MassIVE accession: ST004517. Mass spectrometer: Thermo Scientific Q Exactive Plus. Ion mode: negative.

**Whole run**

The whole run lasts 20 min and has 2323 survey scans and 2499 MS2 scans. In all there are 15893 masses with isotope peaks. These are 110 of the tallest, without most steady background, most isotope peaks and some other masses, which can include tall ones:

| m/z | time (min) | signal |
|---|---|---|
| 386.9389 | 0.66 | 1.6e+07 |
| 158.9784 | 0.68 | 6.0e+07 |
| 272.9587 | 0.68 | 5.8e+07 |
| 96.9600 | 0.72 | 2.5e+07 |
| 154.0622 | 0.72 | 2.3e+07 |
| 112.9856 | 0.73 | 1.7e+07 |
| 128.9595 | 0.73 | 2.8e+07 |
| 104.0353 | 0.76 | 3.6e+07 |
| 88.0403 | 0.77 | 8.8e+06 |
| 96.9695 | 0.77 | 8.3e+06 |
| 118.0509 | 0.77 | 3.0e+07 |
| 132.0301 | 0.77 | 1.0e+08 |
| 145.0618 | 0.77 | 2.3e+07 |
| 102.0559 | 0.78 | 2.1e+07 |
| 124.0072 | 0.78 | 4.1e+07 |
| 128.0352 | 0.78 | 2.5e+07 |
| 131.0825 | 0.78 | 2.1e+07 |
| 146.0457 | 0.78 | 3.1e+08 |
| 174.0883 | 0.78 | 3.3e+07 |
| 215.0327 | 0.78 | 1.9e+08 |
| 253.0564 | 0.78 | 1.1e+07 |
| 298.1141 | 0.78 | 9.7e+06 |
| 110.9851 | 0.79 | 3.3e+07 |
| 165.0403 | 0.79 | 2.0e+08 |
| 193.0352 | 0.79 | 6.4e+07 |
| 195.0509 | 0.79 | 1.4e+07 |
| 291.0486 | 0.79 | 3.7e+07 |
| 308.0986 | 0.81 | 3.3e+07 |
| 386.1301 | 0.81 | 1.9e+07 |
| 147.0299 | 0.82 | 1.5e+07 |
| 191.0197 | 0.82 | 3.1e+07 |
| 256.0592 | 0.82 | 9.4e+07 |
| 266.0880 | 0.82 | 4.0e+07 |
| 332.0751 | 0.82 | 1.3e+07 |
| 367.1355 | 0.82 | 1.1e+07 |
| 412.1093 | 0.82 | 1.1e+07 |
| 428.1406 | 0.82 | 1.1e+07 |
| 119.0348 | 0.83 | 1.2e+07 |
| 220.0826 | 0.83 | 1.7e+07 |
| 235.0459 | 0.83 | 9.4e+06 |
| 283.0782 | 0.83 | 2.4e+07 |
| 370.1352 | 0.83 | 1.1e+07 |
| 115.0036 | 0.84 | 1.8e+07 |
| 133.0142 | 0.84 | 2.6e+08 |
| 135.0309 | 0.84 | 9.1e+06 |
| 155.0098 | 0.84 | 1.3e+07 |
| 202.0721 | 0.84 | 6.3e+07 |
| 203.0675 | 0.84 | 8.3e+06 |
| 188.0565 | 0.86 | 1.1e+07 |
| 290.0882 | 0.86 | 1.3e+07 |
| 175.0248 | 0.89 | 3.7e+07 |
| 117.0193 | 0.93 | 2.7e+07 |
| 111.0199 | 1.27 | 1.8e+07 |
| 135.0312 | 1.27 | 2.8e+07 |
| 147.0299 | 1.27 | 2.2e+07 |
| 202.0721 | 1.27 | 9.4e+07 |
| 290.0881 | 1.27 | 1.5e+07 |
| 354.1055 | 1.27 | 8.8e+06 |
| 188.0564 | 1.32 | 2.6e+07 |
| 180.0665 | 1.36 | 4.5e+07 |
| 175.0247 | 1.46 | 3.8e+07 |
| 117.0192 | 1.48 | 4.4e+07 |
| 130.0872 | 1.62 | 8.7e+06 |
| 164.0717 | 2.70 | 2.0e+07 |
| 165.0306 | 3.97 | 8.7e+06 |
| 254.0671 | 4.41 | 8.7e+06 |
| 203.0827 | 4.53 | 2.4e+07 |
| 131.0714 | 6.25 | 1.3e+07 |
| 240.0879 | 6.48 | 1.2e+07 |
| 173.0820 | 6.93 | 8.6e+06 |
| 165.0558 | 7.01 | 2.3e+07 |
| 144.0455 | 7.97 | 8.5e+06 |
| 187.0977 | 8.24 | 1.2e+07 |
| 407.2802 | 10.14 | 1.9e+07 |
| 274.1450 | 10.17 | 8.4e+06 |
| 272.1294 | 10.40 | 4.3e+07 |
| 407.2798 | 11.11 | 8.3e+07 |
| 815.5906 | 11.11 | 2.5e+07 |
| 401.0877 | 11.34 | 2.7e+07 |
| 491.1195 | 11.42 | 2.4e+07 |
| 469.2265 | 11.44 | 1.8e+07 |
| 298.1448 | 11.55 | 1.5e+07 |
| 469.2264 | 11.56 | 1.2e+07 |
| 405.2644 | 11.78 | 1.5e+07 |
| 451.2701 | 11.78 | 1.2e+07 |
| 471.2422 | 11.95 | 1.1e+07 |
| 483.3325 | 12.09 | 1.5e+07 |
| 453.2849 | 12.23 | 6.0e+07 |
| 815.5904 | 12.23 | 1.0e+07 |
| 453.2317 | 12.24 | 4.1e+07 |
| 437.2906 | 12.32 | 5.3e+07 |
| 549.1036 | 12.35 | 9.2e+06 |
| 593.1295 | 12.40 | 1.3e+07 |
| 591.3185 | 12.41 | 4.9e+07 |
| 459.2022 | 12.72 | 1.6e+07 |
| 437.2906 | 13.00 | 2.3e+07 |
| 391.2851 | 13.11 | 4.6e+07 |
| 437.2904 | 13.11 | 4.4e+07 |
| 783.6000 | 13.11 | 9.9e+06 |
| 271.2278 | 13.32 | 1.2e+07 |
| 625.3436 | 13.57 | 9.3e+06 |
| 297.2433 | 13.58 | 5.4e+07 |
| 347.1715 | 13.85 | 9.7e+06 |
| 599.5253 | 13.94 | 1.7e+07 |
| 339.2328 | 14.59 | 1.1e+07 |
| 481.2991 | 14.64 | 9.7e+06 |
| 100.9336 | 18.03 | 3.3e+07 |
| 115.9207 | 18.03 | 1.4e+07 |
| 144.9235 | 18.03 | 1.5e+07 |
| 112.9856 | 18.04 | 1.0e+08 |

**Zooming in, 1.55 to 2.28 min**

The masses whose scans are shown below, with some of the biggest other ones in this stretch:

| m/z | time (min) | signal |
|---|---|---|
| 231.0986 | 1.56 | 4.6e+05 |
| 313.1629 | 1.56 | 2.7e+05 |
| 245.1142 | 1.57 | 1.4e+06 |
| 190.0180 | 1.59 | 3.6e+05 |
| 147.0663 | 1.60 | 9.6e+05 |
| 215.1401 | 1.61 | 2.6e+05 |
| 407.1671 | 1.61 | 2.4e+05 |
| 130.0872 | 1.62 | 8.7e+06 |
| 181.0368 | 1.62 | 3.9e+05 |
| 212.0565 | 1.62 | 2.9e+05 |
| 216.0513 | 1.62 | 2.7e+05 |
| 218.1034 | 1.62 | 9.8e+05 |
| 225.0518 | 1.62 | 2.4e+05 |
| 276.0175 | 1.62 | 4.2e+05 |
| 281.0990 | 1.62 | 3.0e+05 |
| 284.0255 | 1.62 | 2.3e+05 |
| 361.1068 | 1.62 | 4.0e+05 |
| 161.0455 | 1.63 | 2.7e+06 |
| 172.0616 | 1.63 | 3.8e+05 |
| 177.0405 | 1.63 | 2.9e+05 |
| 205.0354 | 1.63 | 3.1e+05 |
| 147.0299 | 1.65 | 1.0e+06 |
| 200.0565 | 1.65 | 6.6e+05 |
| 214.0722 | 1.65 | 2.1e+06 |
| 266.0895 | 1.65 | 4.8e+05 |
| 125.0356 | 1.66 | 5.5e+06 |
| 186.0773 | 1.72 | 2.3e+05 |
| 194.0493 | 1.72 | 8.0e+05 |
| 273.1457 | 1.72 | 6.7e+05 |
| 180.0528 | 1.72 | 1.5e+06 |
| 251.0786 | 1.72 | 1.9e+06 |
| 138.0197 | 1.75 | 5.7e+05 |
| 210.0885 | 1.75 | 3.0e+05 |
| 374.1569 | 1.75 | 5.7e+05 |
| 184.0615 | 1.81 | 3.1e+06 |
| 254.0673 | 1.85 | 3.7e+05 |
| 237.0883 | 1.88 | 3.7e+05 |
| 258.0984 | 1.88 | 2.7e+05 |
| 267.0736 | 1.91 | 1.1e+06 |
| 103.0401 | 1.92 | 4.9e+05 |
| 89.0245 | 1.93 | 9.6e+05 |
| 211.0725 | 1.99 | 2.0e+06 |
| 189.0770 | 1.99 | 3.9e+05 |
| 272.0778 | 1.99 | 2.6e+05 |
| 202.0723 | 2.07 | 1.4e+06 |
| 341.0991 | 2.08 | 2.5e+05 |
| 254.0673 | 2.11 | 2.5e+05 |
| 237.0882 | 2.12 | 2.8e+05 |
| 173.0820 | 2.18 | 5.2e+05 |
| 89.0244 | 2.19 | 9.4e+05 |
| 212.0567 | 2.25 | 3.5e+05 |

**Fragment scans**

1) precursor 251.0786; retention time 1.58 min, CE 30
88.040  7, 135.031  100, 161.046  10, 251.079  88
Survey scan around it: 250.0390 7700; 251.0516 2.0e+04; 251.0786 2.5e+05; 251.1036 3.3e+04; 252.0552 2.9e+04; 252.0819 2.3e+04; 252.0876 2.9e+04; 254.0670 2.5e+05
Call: Ion formula C10H11N4O4-; adduct and structure open. Class: Purine nucleosides.
Fragment ions: 251.079 = C10H11N4O4- precursor; 161.046 = C7H5N4O- (loss of C3H6O3); 135.031 = C5H3N4O-; 88.040 = C3H6NO2-

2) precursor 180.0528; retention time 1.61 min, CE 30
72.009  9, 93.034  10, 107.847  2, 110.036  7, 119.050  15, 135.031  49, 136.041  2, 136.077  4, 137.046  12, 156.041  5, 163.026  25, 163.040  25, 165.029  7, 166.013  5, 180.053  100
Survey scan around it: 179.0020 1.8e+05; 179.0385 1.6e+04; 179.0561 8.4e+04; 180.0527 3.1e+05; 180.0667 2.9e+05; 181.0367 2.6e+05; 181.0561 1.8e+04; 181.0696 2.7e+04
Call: Ion C6H6N5O2-, likely [M-H]- of C6H7N5O2; structure open.
Ranked candidates for C6H7N5O2 [M-H]-: 22% 2-imino-7-methyl-3H-purine-6,8-diol, Cn1c(=O)[nH]c2[nH]c(N)nc(=O)c21; 19% 2-amino-9-methyl-1,7-dihydropurine-6,8-dione, Cn1c(=O)[nH]c2c(=O)[nH]c(N)nc21; 8% 2-amino-3-methyl-7,9-dihydropurine-6,8-dione, Cn1c(N)nc(=O)c2[nH]c(=O)[nH]c21; 8% Cn1c(=O)[nH]c2c(N)[nH]c(=O)nc21; 4% 2-amino-4a,5,7,8-tetrahydropteridine-4,6-dione, NC1=NC(=O)C2NC(=O)CNC2=N1; 39% not listed
Fragment ions: 180.053 = C6H6N5O2- precursor; 137.046 = C5H5N4O- (loss of HNCO); 135.031 = C5H3N4O- (loss of CH3NO); 110.036 = C4H4N3O- (loss of C2H2N2O); 72.009 = C2H2NO2-

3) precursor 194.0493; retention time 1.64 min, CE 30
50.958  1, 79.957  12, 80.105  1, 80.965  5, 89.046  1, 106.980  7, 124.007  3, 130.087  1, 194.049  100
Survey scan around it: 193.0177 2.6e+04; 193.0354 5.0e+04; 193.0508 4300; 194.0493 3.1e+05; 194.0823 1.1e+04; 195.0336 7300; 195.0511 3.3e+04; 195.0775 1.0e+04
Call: Ion formula C6H12NO4S-; adduct and structure open.
Fragment ions: 194.049 = C6H12NO4S- precursor; 130.087 = C6H12NO2- (loss of O2S); 124.007 = C2H6NO3S- (loss of C4H6O); 106.980 = C2H3O3S- (loss of C4H9NO); 80.965 = HO3S-

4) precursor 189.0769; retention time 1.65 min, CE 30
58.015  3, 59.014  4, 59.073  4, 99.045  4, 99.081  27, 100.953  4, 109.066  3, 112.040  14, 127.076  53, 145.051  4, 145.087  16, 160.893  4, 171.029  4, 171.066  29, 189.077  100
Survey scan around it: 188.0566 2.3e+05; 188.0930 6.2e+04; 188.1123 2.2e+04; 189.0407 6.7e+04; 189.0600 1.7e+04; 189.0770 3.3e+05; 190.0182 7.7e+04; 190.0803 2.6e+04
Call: Ion C8H13O5-, likely [M-H]- of C8H14O5; structure open.
Ranked candidates for C8H14O5 [M-H]-: 12% 2-hydroxyoctanedioic acid, O=C(O)CCCCCC(O)C(=O)O; 88% not listed
Fragment ions: 189.077 = C8H13O5- precursor; 171.066 = C8H11O4- (loss of H2O); 145.087 = C7H13O3- (loss of CO2); 145.051 = C6H9O4- (loss of C2H4O); 127.076 = C7H11O2- (loss of CH2O3); 109.066 = C7H9O- (loss of CH4O4); 99.081 = C6H11O- (loss of C2H2O4); 99.045 = C5H7O2- (loss of C3H6O3); 59.014 = C2H3O2-

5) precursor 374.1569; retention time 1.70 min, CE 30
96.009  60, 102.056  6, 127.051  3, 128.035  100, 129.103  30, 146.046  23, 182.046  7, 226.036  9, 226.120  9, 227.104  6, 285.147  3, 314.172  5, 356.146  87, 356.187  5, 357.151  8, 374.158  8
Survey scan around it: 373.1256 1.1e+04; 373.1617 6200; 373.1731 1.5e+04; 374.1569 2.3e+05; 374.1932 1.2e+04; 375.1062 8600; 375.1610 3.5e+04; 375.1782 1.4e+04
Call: [M-H]- of C15H25N3O8; a weak lead is Leu-Asp-Glu, CC(C)CC(N)C(=O)NC(CC(=O)O)C(=O)NC(CCC(=O)O)C(=O)O or something close to it.
Ranked candidates for C15H25N3O8 [M-H]-: 6% Ile-Asp-Glu, CCC(C)C(N)C(=O)NC(CC(=O)O)C(=O)NC(CCC(=O)O)C(=O)O; 6% Leu-Asp-Glu, CC(C)CC(N)C(=O)NC(CC(=O)O)C(=O)NC(CCC(=O)O)C(=O)O; 88% not listed
Fragment ions: 374.158 = C15H24N3O8- precursor; 356.146 = C15H22N3O7- (loss of H2O); 227.104 = C10H15N2O4-; 226.120 = C10H16N3O3-; 226.036 = C9H8NO6-; 182.046 = C8H8NO4-; 146.046 = C5H8NO4-; 129.103 = C6H13N2O-; 128.035 = C5H6NO3-; 102.056 = C4H8NO2-; 96.009 = C4H2NO2-

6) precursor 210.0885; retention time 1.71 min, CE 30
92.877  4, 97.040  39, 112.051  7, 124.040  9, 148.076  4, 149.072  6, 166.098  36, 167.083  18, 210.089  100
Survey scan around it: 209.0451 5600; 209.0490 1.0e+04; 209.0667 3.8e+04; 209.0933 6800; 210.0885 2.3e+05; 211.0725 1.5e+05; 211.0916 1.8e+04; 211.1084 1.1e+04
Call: Ion C9H12N3O3-, likely [M-H]- of C9H13N3O3; structure open.
Fragment ions: 210.089 = C9H12N3O3- precursor; 167.083 = C8H11N2O2- (loss of HNCO); 166.098 = C8H12N3O- (loss of CO2); 149.072 = C8H9N2O- (loss of CH3NO2); 124.040 = C6H6NO2- (loss of C3H6N2O); 112.051 = C4H6N3O- (loss of C5H6O2); 97.040 = C4H5N2O-

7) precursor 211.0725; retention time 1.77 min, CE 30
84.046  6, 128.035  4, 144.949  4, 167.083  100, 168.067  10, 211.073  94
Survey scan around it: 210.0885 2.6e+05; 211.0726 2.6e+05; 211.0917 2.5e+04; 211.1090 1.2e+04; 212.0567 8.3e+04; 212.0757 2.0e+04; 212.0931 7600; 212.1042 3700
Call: Ion C9H11N2O4-, likely [M-H]- of C9H12N2O4; structure open.
Fragment ions: 211.073 = C9H11N2O4- precursor; 168.067 = C8H10NO3- (loss of HNCO); 167.083 = C8H11N2O2- (loss of CO2); 128.035 = C5H6NO3- (loss of C4H5NO); 84.046 = C4H6NO-

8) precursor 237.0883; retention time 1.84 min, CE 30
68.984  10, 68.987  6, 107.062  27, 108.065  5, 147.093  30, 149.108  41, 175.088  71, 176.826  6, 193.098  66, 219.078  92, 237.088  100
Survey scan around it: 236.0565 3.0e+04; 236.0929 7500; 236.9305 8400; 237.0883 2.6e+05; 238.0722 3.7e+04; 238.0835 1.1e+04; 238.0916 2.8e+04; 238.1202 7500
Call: Ion C11H13N2O4-, likely [M-H]- of C11H14N2O4; structure open.
Ranked candidates for C11H14N2O4 [M-H]-: 32% 2-(4-aminoanilino)pentanedioic acid, Nc1ccc(NC(CCC(=O)O)C(=O)O)cc1; 7% O=C(O)CC(CC(=O)O)c1n[nH]c2c1CCC2; 6% 3-[5-(2-carboxyethyl)-6-methylpyrazin-2-yl]propanoic acid, Cc1nc(CCC(=O)O)cnc1CCC(=O)O; 5% 2-[(6-amino-3-pyridinyl)methyl]-3-methylbutanedioic acid, CC(C(=O)O)C(Cc1ccc(N)nc1)C(=O)O; 50% not listed
Fragment ions: 237.088 = C11H13N2O4- precursor; 219.078 = C11H11N2O3- (loss of H2O); 193.098 = C10H13N2O2- (loss of CO2); 175.088 = C10H11N2O- (loss of CH2O3); 149.108 = C9H13N2- (loss of C2O4); 147.093 = C9H11N2- (loss of C2H2O4); 107.062 = C6H7N2-

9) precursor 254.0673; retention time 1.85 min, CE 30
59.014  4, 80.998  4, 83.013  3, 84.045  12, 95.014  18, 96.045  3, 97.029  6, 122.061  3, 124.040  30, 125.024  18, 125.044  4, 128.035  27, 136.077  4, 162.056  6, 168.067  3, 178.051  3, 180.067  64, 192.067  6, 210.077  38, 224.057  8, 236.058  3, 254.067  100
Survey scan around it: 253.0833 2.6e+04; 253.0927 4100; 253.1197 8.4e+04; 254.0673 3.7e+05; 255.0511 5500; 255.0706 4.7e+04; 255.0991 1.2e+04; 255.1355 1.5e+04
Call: Ion formula C11H12NO6-; adduct and structure open. Class: Carboxylic acids and derivatives.
Fragment ions: 254.067 = C11H12NO6- precursor; 224.057 = C10H10NO5- (loss of CH2O); 210.077 = C10H12NO4- (loss of CO2); 192.067 = C10H10NO3- (loss of CH2O3); 180.067 = C9H10NO3- (loss of C2H2O3); 178.051 = C9H8NO3- (loss of C2H4O3); 168.067 = C8H10NO3- (loss of C3H2O3); 162.056 = C9H8NO2- (loss of C2H4O4); 136.077 = C8H10NO-; 128.035 = C5H6NO3-; 125.024 = C6H5O3-; 124.040 = C6H6NO2-; 122.061 = C7H8NO-; 97.029 = C5H5O2-; 96.045 = C5H6NO-; 95.014 = C5H3O2-; 84.045 = C4H6NO-; 83.013 = C4H3O2-; 80.998 = C4HO2-; 59.014 = C2H3O2-

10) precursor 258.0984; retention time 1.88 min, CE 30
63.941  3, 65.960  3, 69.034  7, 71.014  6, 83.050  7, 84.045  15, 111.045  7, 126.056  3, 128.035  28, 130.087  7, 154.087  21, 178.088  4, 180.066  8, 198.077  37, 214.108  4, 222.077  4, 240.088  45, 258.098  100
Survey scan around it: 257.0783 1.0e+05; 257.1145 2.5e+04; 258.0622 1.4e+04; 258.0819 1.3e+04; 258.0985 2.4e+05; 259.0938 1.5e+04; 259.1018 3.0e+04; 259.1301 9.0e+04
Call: Ion formula C11H16NO6-; adduct and structure open. Class: Carboxylic acids and derivatives.
Fragment ions: 258.098 = C11H16NO6- precursor; 240.088 = C11H14NO5- (loss of H2O); 222.077 = C11H12NO4- (loss of 2 H2O); 214.108 = C10H16NO4- (loss of CO2); 198.077 = C9H12NO4- (loss of C2H4O2); 180.066 = C9H10NO3- (loss of C2H6O3); 178.088 = C10H12NO2- (loss of CH4O4); 154.087 = C8H12NO2-; 130.087 = C6H12NO2-; 128.035 = C5H6NO3-; 126.056 = C6H8NO2-; 111.045 = C6H7O2-; 84.045 = C4H6NO-; 83.050 = C5H7O-; 71.014 = C3H3O2-; 69.034 = C4H5O-

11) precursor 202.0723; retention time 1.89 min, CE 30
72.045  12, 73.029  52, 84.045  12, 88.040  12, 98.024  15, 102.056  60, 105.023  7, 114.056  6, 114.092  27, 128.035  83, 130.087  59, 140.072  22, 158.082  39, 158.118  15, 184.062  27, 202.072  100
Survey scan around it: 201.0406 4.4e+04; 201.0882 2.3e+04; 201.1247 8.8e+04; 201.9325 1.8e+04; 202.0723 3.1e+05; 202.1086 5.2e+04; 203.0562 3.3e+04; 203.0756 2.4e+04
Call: Ion formula C8H12NO5-; adduct and structure open. Class: Carboxylic acids and derivatives.
Fragment ions: 202.072 = C8H12NO5- precursor; 184.062 = C8H10NO4- (loss of H2O); 158.082 = C7H12NO3- (loss of CO2); 140.072 = C7H10NO2- (loss of CH2O3); 130.087 = C6H12NO2- (loss of C2O3); 128.035 = C5H6NO3- (loss of C3H6O2); 114.092 = C6H12NO- (loss of C2O4); 114.056 = C5H8NO2- (loss of C3H4O3); 102.056 = C4H8NO2-; 98.024 = C4H4NO2-; 88.040 = C3H6NO2-; 84.045 = C4H6NO-; 73.029 = C3H5O2-; 72.045 = C3H6NO-

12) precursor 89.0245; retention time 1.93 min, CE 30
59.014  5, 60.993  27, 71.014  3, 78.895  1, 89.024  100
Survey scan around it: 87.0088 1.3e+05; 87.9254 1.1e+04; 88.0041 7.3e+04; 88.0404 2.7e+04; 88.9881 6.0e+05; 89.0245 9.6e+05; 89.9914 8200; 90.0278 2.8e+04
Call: Ion C3H5O3-, likely [M-H]- of C3H6O3; structure open.
Ranked candidates for C3H6O3 [M-H]-: 18% Lactic acid, CC(O)C(=O)O; 14% Dihydroxyacetone, O=C(CO)CO; 9% oxetane-2,2-diol, OC1(O)CCO1; 7% 3-hydroxypropionic acid, O=C(O)CCO; 6% prop-2-ene-1,1,1-triol, C=CC(O)(O)O; 46% not listed
Fragment ions: 89.024 = C3H5O3- precursor; 71.014 = C3H3O2- (loss of H2O); 60.993 = CHO3- (loss of C2H4); 59.014 = C2H3O2- (loss of CH2O)

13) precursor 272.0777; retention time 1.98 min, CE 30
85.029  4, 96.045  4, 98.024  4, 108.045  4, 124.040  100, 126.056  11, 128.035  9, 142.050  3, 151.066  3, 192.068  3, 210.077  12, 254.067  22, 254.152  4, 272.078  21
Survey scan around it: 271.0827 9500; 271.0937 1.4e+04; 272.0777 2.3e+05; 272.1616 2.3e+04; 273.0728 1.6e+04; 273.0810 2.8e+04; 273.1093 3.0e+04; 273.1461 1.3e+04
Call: Ion formula C11H14NO7-; adduct and structure open.
Fragment ions: 272.078 = C11H14NO7- precursor; 254.067 = C11H12NO6- (loss of H2O); 210.077 = C10H12NO4- (loss of CH2O3); 128.035 = C5H6NO3-; 126.056 = C6H8NO2-; 124.040 = C6H6NO2-; 98.024 = C4H4NO2-; 96.045 = C5H6NO-; 85.029 = C4H5O2-

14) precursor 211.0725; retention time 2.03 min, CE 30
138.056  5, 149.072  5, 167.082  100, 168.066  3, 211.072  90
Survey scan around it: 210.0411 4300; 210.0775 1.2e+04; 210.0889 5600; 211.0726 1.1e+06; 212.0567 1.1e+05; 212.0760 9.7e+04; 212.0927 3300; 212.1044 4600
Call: Ion C9H11N2O4-, likely [M-H]- of C9H12N2O4; structure open.
Fragment ions: 211.072 = C9H11N2O4- precursor; 167.082 = C8H11N2O2- (loss of CO2); 149.072 = C8H9N2O- (loss of CH2O3); 138.056 = C7H8NO2- (loss of C2H3NO2)

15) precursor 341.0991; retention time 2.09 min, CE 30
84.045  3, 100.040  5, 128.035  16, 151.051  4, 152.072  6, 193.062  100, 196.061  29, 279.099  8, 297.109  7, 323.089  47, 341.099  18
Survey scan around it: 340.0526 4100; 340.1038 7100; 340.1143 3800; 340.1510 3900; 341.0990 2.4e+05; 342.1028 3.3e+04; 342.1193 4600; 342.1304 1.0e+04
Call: Best ion formula, uncertain: C14H17N2O8-. Class: Carboxylic acids and derivatives.
Fragment ions: 341.099 = C14H17N2O8- precursor; 323.089 = C14H15N2O7- (loss of H2O); 297.109 = C13H17N2O6- (loss of CO2); 279.099 = C13H15N2O5- (loss of CH2O3); 196.061 = C9H10NO4-; 193.062 = C9H9N2O3-; 152.072 = C8H10NO2-; 151.051 = C7H7N2O2-; 128.035 = C5H6NO3-; 100.040 = C4H6NO2-

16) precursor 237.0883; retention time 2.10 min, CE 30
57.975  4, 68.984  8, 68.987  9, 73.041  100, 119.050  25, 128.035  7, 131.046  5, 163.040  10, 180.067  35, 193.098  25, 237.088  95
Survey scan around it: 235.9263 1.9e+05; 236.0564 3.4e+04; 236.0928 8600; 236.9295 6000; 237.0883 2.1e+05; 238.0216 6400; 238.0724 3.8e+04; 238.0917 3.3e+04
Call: C11H14N2O4, seen as [M-H]-. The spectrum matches Gly-Tyr, NCC(=O)NC(Cc1ccc(O)cc1)C(=O)O (MSI level 2).
Fragment ions: 237.088 = C11H13N2O4- precursor; 193.098 = C10H13N2O2- (loss of CO2); 180.067 = C9H10NO3- from *NC(Cc1ccc(O)cc1)C(=O)O; 163.040 = C9H7O3- from *C(Cc1ccc(O)cc1)C(=O)O; 131.046 = C4H7N2O3- from *C(NC(=O)CN)C(=O)O; 119.050 = C8H7O-; 73.041 = C2H5N2O-

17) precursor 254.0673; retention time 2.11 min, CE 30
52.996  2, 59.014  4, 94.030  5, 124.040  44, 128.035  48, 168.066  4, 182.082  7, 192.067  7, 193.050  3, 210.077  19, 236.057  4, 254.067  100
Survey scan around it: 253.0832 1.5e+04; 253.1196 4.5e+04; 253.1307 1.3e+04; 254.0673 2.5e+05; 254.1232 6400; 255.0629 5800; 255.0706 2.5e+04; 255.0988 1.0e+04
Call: Ion C11H12NO6-, likely [M-H]- of C11H13NO6; structure open. Class: Carboxylic acids and derivatives.
Ranked candidates for C11H13NO6 [M-H]-: 38% 2-[(2-methylfuran-3-carbonyl)amino]pentanedioic acid, Cc1occc1C(=O)NC(CCC(=O)O)C(=O)O; 11% 2-[(5-methylfuran-3-carbonyl)amino]pentanedioic acid, Cc1cc(C(=O)NC(CCC(=O)O)C(=O)O)co1; 6% 2-[(5-methylfuran-2-carbonyl)amino]pentanedioic acid, Cc1ccc(C(=O)NC(CCC(=O)O)C(=O)O)o1; 45% not listed
Fragment ions: 254.067 = C11H12NO6- precursor; 236.057 = C11H10NO5- (loss of H2O); 210.077 = C10H12NO4- (loss of CO2); 193.050 = C10H9O4- (loss of CH3NO2); 192.067 = C10H10NO3- (loss of CH2O3); 182.082 = C9H12NO3- (loss of C2O3); 168.066 = C8H10NO3- (loss of C3H2O3); 128.035 = C5H6NO3-; 124.040 = C6H6NO2-; 94.030 = C5H4NO-; 59.014 = C2H3O2-

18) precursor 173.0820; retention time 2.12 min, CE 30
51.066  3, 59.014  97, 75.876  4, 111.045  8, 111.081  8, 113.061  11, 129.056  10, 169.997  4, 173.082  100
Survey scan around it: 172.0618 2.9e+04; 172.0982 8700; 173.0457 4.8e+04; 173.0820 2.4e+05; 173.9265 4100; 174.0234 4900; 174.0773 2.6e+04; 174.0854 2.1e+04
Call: Ion formula C8H13O4-; adduct and structure open.
Fragment ions: 173.082 = C8H13O4- precursor; 129.056 = C6H9O3- (loss of C2H4O); 113.061 = C6H9O2- (loss of C2H4O2); 111.081 = C7H11O- (loss of CH2O3); 111.045 = C6H7O2- (loss of C2H6O2); 59.014 = C2H3O2-

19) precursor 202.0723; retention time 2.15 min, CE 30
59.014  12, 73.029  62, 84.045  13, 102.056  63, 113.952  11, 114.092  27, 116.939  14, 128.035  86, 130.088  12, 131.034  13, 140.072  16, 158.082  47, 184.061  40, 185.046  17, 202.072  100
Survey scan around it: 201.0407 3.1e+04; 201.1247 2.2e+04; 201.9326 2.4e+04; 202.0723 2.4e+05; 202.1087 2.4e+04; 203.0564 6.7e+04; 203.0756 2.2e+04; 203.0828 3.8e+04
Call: Ion formula C8H12NO5-; adduct and structure open. Class: Carboxylic acids and derivatives.
Fragment ions: 202.072 = C8H12NO5- precursor; 185.046 = C8H9O5- (loss of NH3); 184.061 = C8H10NO4- (loss of H2O); 158.082 = C7H12NO3- (loss of CO2); 140.072 = C7H10NO2- (loss of CH2O3); 131.034 = C5H7O4- (loss of C3H5NO); 130.088 = C6H12NO2- (loss of C2O3); 128.035 = C5H6NO3- (loss of C3H6O2); 114.092 = C6H12NO- (loss of C2O4); 102.056 = C4H8NO2-; 84.045 = C4H6NO-; 73.029 = C3H5O2-; 59.014 = C2H3O2-

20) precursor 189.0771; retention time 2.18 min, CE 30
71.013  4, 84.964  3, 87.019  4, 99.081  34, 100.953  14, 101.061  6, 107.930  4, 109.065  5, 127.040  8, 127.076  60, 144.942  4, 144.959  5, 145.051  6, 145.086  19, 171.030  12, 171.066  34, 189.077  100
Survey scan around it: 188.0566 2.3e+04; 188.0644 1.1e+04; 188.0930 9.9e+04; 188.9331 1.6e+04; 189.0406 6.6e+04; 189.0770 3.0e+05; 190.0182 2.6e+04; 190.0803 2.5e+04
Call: Ion formula C8H13O5-; adduct and structure open.
Fragment ions: 189.077 = C8H13O5- precursor; 171.066 = C8H11O4- (loss of H2O); 145.086 = C7H13O3- (loss of CO2); 145.051 = C6H9O4- (loss of C2H4O); 127.076 = C7H11O2- (loss of CH2O3); 127.040 = C6H7O3- (loss of C2H6O2); 109.065 = C7H9O- (loss of CH4O4); 101.061 = C5H9O2- (loss of C3H4O3); 99.081 = C6H11O- (loss of C2H2O4); 71.013 = C3H3O2-

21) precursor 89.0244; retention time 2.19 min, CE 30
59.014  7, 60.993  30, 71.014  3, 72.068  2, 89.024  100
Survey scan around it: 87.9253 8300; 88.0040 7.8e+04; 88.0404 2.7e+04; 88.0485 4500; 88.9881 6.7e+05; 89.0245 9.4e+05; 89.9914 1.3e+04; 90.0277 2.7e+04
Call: Ion C3H5O3-, likely [M-H]- of C3H6O3; structure open.
Ranked candidates for C3H6O3 [M-H]-: 18% Lactic acid, CC(O)C(=O)O; 14% Dihydroxyacetone, O=C(CO)CO; 9% oxetane-2,2-diol, OC1(O)CCO1; 7% 3-hydroxypropionic acid, O=C(O)CCO; 6% prop-2-ene-1,1,1-triol, C=CC(O)(O)O; 46% not listed
Fragment ions: 89.024 = C3H5O3- precursor; 71.014 = C3H3O2- (loss of H2O); 60.993 = CHO3- (loss of C2H4); 59.014 = C2H3O2- (loss of CH2O)

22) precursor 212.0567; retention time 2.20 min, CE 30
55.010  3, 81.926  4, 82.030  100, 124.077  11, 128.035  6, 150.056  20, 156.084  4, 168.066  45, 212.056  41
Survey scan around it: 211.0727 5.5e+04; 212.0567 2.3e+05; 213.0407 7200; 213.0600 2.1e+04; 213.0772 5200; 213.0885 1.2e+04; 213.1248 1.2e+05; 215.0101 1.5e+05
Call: Ion C9H10NO5-, likely [M-H]- of C9H11NO5; structure open.
Ranked candidates for C9H11NO5 [M-H]-: 13% 2-(furan-2-ylamino)pentanedioic acid, O=C(O)CCC(Nc1ccco1)C(=O)O; 7% 2-(but-2-ynoylamino)pentanedioic acid, CC#CC(=O)NC(CCC(=O)O)C(=O)O; 80% not listed
Fragment ions: 212.056 = C9H10NO5- precursor; 168.066 = C8H10NO3- (loss of CO2); 150.056 = C8H8NO2- (loss of CH2O3); 128.035 = C5H6NO3- (loss of C4H4O2); 124.077 = C7H10NO- (loss of C2O4); 82.030 = C4H4NO-

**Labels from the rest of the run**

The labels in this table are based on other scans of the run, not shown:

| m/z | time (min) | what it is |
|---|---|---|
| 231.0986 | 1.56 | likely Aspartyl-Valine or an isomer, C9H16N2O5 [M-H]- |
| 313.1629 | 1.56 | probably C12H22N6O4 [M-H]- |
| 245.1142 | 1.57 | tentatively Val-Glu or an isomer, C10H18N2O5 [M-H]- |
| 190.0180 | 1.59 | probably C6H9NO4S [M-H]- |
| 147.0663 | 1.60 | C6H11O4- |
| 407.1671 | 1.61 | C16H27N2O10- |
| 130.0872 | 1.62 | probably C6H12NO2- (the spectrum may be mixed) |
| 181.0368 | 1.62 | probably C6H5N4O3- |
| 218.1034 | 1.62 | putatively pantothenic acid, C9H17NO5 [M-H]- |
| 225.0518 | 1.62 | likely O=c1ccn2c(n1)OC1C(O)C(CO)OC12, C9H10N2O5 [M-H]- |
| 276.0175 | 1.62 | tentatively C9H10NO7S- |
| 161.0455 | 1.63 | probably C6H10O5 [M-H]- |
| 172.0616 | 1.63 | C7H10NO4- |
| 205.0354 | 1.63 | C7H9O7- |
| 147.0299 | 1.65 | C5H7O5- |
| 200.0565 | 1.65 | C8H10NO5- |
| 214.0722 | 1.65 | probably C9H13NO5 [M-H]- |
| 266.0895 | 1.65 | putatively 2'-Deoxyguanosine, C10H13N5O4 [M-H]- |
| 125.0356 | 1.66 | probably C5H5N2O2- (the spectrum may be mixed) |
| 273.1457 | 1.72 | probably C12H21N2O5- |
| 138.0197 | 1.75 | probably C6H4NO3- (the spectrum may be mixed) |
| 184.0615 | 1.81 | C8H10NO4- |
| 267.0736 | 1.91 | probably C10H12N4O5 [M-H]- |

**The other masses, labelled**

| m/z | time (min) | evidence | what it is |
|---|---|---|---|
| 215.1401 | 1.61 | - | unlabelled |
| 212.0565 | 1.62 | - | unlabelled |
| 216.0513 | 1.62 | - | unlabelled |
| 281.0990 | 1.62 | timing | probably [M+NO3]- of the molecule that gives 218.1034 (putatively pantothenic acid) |
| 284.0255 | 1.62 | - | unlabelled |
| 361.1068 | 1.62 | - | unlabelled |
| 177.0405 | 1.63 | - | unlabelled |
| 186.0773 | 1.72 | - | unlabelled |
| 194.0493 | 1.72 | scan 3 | C6H12NO4S- |
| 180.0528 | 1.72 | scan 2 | probably C6H7N5O2 [M-H]- |
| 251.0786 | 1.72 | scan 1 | C10H11N4O4- |
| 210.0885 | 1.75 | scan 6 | probably C9H13N3O3 [M-H]- |
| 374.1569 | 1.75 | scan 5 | tentatively Leu-Asp-Glu or an isomer, C15H25N3O8 [M-H]- |
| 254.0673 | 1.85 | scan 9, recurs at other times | C11H12NO6- (perhaps background, or a peak's tail) |
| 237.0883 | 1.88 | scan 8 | probably C11H14N2O4 [M-H]- |
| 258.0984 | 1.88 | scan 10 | C11H16NO6- |
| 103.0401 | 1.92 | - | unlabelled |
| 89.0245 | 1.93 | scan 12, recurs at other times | probably C3H6O3 [M-H]- (perhaps background, or a peak's tail) |
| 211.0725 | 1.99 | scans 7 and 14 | probably C9H12N2O4 [M-H]- |
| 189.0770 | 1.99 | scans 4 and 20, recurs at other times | probably C8H14O5 [M-H]- (perhaps background, or a peak's tail) |
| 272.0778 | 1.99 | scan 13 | C11H14NO7- |
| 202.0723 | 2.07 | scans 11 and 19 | C8H12NO5- |
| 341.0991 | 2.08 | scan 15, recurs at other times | tentatively C14H17N2O8- (perhaps background, or a peak's tail) |
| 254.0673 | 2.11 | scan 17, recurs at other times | probably C11H13NO6 [M-H]- (perhaps background, or a peak's tail) |
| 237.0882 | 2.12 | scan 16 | putatively Gly-Tyr, C11H14N2O4 [M-H]- |
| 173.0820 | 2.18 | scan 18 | C8H13O4- |
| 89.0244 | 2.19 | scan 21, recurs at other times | probably C3H6O3 [M-H]- (perhaps background, or a peak's tail) |
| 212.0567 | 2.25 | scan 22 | probably C9H11NO5 [M-H]- |

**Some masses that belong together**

- At 1.62 min, 2 masses probably come from one molecule, putatively pantothenic acid (C9H17NO5): 218.1034 [M-H]- and 281.0990 [M+NO3]-.